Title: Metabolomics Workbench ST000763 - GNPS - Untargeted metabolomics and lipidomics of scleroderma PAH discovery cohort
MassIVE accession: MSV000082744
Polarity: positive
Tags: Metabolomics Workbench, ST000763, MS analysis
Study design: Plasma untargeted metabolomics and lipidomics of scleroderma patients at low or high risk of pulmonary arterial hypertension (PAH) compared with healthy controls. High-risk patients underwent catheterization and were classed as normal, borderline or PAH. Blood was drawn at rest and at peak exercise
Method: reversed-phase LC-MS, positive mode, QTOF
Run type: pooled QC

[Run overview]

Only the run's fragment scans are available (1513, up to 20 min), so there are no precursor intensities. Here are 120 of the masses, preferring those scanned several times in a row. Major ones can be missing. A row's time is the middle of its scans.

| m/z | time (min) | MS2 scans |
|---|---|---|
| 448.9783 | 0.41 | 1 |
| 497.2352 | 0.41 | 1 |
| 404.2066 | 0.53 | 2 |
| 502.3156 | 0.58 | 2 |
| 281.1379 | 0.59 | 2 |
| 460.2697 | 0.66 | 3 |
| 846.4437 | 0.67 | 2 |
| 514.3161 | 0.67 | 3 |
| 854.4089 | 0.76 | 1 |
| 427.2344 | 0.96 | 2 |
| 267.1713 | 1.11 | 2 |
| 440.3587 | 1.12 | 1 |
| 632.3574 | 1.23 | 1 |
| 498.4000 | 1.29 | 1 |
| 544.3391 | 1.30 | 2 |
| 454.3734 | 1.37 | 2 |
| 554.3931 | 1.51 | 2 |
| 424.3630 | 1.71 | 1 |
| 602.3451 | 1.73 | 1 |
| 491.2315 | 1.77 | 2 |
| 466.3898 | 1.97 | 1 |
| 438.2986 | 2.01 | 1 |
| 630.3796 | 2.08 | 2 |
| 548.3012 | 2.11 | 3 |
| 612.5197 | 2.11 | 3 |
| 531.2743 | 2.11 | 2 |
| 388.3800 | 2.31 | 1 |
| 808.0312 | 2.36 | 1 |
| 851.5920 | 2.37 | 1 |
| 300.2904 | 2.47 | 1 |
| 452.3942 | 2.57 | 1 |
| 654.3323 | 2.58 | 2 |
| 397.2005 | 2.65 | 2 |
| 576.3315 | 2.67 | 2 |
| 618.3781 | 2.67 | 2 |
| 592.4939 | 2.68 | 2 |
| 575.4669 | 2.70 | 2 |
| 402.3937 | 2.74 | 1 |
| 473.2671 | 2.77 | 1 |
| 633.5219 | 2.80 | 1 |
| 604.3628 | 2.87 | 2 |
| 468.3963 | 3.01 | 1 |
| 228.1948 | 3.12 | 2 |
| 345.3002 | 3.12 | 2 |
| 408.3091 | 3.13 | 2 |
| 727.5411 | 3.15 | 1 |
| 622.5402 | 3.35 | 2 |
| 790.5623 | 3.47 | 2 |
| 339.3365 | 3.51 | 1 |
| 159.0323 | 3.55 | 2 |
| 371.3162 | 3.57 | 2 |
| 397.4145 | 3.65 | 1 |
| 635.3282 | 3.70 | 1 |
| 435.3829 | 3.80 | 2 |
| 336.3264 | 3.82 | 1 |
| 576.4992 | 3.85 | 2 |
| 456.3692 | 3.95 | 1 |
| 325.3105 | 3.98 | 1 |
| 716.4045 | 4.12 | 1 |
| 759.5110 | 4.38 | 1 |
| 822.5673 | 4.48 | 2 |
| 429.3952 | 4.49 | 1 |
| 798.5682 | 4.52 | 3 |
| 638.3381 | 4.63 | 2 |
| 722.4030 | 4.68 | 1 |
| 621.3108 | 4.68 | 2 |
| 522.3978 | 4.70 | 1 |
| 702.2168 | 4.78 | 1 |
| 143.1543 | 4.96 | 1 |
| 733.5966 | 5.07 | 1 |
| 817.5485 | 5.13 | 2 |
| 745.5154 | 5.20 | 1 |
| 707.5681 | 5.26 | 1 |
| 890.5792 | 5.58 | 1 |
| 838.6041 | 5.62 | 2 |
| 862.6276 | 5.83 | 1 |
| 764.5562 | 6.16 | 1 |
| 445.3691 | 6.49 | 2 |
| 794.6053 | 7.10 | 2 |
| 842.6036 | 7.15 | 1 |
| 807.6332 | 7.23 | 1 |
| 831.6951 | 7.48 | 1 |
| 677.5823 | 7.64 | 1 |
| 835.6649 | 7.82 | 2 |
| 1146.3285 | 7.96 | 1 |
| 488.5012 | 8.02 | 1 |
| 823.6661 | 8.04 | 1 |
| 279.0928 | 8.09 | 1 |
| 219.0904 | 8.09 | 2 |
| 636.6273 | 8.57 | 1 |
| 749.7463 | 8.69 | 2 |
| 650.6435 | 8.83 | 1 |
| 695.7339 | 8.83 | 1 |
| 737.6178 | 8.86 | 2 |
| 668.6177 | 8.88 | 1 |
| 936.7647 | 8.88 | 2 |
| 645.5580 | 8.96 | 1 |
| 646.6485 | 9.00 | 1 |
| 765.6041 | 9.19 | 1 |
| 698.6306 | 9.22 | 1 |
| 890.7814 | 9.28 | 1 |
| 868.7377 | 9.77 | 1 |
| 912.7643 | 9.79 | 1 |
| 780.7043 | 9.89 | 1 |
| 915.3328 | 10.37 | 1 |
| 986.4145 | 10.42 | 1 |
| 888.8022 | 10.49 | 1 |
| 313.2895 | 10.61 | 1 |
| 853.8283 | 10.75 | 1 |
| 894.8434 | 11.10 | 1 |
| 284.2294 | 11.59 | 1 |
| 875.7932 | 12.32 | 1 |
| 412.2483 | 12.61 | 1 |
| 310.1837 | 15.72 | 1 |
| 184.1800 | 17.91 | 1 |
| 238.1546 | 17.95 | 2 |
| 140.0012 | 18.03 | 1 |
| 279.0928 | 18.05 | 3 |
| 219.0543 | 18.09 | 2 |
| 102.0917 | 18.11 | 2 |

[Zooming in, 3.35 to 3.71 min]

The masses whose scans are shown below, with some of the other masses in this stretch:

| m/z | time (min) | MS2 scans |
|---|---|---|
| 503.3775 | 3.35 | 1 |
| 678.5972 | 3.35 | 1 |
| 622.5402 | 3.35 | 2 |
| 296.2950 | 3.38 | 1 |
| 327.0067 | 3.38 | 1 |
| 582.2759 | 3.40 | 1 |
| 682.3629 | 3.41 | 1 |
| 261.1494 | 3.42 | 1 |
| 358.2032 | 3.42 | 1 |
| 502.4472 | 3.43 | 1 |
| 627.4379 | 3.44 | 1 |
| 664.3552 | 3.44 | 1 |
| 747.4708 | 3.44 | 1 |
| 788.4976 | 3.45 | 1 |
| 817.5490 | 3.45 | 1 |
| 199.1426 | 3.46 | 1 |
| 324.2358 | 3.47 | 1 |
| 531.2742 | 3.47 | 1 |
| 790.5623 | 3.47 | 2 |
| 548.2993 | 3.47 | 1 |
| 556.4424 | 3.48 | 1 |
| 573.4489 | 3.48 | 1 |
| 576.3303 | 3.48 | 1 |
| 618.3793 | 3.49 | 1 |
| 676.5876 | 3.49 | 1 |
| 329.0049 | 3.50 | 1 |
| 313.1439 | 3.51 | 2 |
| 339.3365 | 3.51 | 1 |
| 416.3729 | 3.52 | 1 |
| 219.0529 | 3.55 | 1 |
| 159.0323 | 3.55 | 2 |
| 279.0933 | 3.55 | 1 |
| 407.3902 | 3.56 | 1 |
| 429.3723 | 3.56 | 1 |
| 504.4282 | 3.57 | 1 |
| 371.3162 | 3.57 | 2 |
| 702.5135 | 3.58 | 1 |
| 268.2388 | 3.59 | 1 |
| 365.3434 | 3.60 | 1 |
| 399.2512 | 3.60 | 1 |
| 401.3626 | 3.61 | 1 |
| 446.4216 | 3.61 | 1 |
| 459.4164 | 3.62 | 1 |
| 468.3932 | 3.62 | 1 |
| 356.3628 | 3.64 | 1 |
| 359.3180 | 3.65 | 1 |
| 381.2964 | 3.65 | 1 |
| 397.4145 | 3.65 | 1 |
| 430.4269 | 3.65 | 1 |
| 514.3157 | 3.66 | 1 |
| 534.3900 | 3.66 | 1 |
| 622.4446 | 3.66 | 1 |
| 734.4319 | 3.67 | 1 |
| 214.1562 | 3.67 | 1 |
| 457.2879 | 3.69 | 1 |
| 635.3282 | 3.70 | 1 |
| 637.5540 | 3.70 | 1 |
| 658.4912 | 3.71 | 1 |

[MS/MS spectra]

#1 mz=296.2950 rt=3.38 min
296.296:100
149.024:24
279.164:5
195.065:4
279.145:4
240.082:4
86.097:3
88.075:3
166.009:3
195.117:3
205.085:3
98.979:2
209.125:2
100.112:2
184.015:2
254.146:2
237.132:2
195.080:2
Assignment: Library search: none. Formula: undetermined. Low-mass fragments fit 100.112 C6H14N+, 86.097 C5H12N+.

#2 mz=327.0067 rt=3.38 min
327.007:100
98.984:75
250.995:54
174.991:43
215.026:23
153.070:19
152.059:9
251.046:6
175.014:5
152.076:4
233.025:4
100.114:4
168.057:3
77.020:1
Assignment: Tentative composition C9H19Cl3O4P+. A better scan would help confirm this.

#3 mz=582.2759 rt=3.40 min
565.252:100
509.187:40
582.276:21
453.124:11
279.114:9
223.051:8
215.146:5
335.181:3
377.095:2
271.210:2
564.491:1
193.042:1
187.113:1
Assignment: Tentative composition C29H46NO7P2+. Estimated probability 0.59.
Peak assignments:
- 223.051: C11H12O3P+
- 453.124: C21H27O7P2+
- 509.187: C25H35O7P2+ loss of C4H11N
- 565.252: C29H43O7P2+ loss of NH3
- 582.276: C29H46NO7P2+ precursor

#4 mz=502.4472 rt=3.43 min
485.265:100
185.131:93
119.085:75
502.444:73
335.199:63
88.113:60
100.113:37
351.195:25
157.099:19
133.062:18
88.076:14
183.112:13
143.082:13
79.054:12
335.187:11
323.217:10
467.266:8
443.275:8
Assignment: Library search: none. Formula: undetermined. Low-mass fragments fit 143.082 C6H11N2O2+, 119.085 C9H11+, 100.113 C6H14N+, 88.113 C5H14N+, 88.076 C4H10NO+, 79.054 C6H7+.

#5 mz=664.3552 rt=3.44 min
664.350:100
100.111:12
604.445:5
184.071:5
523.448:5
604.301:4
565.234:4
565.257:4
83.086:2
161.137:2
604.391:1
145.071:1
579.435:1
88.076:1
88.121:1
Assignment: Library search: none. Formula: undetermined. Low-mass fragments fit 88.076 C4H10NO+, 83.086 C6H11+.

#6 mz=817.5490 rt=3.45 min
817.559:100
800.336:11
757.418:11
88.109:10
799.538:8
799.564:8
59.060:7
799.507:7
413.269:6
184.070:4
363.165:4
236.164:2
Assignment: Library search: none. Formula: undetermined. Neutral losses: H2O to 799.538. Low-mass fragments fit 59.060 C2H7N2+.

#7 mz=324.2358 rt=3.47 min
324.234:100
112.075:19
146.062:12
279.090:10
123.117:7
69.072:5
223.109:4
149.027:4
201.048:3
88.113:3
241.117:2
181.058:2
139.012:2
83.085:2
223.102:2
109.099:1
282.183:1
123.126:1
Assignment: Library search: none. Formula: undetermined. Low-mass fragments fit 123.117 C9H15+, 83.085 C6H11+.

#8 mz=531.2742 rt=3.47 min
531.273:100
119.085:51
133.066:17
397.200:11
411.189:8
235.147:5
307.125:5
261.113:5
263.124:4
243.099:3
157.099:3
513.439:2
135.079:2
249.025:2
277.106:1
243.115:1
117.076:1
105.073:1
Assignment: Tentative composition C33H39O6+. Another ion of the same compound would help confirm this. Estimated probability 0.67.
Peak assignments:
- 119.085: C9H11+
- 133.066: C9H9O+
- 261.113: C15H17O4+
- 397.200: C24H29O5+
- 531.273: C33H39O6+ precursor

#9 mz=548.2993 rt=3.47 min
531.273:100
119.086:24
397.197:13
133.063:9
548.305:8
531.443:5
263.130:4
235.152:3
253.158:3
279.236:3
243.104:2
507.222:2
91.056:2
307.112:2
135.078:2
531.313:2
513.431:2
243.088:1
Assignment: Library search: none. Formula: undetermined. Neutral losses: NH3 to 531.273. Low-mass fragments fit 119.086 C9H11+.

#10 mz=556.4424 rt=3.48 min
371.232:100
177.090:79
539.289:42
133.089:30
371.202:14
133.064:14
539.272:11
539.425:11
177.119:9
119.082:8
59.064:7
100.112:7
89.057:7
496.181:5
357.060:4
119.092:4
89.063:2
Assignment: Tentative composition C28H62NO9+. A better scan would help confirm this.

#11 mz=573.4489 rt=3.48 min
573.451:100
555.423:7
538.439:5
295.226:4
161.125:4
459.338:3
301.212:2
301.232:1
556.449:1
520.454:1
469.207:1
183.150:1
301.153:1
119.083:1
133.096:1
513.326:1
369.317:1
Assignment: Ion formula C34H62NaO5+; adduct and structure open. Another ion of the same compound would help confirm this.

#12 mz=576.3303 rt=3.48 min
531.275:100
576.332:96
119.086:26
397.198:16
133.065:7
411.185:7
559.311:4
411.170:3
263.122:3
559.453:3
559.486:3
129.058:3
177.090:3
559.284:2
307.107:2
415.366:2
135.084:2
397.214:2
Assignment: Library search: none. Formula: undetermined. Neutral losses: C2H7N to 531.275. Low-mass fragments fit 119.086 C9H11+.

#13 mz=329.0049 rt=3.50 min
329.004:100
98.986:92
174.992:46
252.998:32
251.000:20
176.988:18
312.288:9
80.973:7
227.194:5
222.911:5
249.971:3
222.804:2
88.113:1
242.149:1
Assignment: Tentative composition C9H19Cl3O4P+. What was isolated is the M+2 isotope of that ion.

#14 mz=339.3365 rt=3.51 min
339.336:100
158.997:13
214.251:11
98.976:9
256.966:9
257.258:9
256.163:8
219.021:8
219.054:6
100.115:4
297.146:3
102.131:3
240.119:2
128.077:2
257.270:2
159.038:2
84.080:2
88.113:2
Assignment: C21H43N2O+; most likely C21H42N2O as [M+H]+. No structure assigned.

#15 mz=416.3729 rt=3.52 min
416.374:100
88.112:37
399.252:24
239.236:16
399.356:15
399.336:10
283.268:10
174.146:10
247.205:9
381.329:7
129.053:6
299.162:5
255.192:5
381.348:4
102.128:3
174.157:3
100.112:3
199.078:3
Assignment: Tentative composition C24H50NO4+.

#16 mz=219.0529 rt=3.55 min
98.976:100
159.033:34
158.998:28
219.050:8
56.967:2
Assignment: Reads as metal adduct ion. Estimated probability 0.60.

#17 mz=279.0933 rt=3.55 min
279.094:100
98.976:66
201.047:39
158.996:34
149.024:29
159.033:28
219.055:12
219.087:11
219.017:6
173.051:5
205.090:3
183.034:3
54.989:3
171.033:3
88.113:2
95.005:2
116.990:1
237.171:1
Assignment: Ion formula C18H16OP+; adduct and structure open. Some main peaks are unassigned, so the spectrum may be mixed.

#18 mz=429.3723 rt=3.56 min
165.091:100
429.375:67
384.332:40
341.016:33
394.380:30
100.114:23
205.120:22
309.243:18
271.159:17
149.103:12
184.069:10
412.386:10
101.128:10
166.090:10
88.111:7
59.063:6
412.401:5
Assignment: Tentative composition C29H49O2+.

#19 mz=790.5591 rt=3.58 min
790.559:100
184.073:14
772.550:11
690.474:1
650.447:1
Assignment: Tentative composition C42H81NO10P+. Estimated probability 0.90.
Peak assignments:
- 184.073: C5H15NO4P+
- 690.474: C36H69NO9P+
- 772.550: C42H79NO9P+ loss of H2O
- 790.559: C42H81NO10P+ precursor

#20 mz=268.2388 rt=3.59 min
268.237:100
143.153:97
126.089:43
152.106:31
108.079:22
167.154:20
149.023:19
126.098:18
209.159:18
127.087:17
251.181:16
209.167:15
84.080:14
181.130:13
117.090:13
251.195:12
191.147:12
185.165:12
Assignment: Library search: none. Formula: undetermined. Low-mass fragments fit 167.154 C10H19N2+, 84.080 C5H10N+.

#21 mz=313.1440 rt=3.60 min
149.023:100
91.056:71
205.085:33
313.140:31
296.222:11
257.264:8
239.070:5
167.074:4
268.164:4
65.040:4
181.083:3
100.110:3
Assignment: Likely Benzyl butyl phthalate, CCCCOC(=O)c1ccccc1C(=O)OCc1ccccc1 or a close isomer (C19H20O4, [M+H]+). A better scan would help confirm this. Estimated probability 0.79.
Peak assignments:
- 149.023: C8H5O3+
- 205.085: C12H13O3+
- 239.070: C15H11O3+ loss of C4H10O

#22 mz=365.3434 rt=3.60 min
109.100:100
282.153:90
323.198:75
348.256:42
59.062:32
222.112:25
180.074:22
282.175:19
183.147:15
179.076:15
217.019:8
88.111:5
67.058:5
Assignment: Tentative composition C24H45O2+. A better scan would help confirm this.

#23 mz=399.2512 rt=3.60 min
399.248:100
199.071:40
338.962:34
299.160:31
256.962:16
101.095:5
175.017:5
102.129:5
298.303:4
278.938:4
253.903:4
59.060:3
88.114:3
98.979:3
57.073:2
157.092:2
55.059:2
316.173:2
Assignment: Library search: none. Formula: undetermined. Low-mass fragments fit 102.129 C6H16N+, 59.060 C2H7N2+.

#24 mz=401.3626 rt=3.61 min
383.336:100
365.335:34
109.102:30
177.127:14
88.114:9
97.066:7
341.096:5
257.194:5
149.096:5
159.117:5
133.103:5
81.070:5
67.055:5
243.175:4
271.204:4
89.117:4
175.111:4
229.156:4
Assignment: Ion formula C24H49O4+; adduct and structure open. A better scan would help confirm this.

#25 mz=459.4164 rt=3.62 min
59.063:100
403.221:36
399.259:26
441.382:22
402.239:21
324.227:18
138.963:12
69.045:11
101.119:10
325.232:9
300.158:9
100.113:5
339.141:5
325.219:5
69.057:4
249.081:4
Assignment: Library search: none. Formula: undetermined. Low-mass fragments fit 100.113 C6H14N+, 69.045 C3H5N2+.

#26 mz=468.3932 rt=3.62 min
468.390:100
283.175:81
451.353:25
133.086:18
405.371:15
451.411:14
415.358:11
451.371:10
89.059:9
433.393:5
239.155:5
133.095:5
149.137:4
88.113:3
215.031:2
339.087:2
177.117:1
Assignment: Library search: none. Formula: undetermined. Low-mass fragments fit 133.086 C6H13O3+, 89.059 C4H9O2+.

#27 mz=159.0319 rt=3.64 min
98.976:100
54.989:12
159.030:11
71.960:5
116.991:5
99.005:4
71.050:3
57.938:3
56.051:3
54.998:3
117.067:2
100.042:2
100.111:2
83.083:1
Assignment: Reads as inorganic or metal-containing ion. Estimated probability 0.80.

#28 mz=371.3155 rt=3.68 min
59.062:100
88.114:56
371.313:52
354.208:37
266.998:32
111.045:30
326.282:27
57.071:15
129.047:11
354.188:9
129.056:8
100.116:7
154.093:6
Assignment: Ion formula C22H43O4+; adduct and structure open. A better scan would help confirm this.

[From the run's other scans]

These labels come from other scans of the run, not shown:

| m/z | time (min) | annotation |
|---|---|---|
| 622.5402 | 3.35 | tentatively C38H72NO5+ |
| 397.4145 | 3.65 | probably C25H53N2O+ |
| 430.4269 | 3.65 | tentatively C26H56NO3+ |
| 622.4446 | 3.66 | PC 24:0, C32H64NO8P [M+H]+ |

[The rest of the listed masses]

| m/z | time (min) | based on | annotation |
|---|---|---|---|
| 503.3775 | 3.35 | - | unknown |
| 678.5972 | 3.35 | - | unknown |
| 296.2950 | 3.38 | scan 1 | unknown |
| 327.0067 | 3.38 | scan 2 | tentatively C9H19Cl3O4P+ |
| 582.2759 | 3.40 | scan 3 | tentatively C29H46NO7P2+ |
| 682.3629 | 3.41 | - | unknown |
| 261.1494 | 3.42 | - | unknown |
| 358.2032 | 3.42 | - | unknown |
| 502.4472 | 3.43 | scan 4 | unknown |
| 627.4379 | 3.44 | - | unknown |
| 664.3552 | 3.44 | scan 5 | unknown |
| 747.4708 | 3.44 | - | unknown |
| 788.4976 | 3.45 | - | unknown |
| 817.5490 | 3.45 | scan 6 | unknown |
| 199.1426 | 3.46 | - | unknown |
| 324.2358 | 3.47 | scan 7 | unknown |
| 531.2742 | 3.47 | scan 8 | tentatively C33H39O6+ |
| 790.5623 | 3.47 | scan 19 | tentatively C42H81NO10P+ |
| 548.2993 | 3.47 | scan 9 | unknown |
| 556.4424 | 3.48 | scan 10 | tentatively C28H62NO9+ |
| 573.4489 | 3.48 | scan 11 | probably C34H62NaO5+ |
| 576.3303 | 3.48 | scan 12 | unknown |
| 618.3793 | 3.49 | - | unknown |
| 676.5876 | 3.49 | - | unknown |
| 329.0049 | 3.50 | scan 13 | perhaps an isotope peak of C9H19Cl3O4P+ |
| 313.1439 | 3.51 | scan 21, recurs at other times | likely Benzyl butyl phthalate or an isomer, C19H20O4 [M+H]+, usually a lab contaminant (perhaps background, or a peak's tail) |
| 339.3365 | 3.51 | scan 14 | probably C21H42N2O [M+H]+ |
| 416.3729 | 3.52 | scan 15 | tentatively C24H50NO4+ |
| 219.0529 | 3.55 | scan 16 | probably a metal adduct ion |
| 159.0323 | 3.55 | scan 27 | probably an inorganic or metal-containing ion |
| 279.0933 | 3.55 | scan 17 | probably C18H16OP+ (the spectrum may be mixed) |
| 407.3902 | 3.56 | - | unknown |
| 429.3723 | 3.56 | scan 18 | tentatively C29H49O2+ |
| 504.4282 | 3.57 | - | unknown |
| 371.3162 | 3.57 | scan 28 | probably C22H43O4+ |
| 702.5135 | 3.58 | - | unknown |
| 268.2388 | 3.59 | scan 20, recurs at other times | unknown (perhaps background, or a peak's tail) |
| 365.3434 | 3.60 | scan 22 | tentatively C24H45O2+ |
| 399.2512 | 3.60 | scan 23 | unknown |
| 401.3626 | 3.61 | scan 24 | probably C24H49O4+ |
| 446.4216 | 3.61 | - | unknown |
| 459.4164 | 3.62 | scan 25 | unknown |
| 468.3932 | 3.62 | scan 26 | unknown |
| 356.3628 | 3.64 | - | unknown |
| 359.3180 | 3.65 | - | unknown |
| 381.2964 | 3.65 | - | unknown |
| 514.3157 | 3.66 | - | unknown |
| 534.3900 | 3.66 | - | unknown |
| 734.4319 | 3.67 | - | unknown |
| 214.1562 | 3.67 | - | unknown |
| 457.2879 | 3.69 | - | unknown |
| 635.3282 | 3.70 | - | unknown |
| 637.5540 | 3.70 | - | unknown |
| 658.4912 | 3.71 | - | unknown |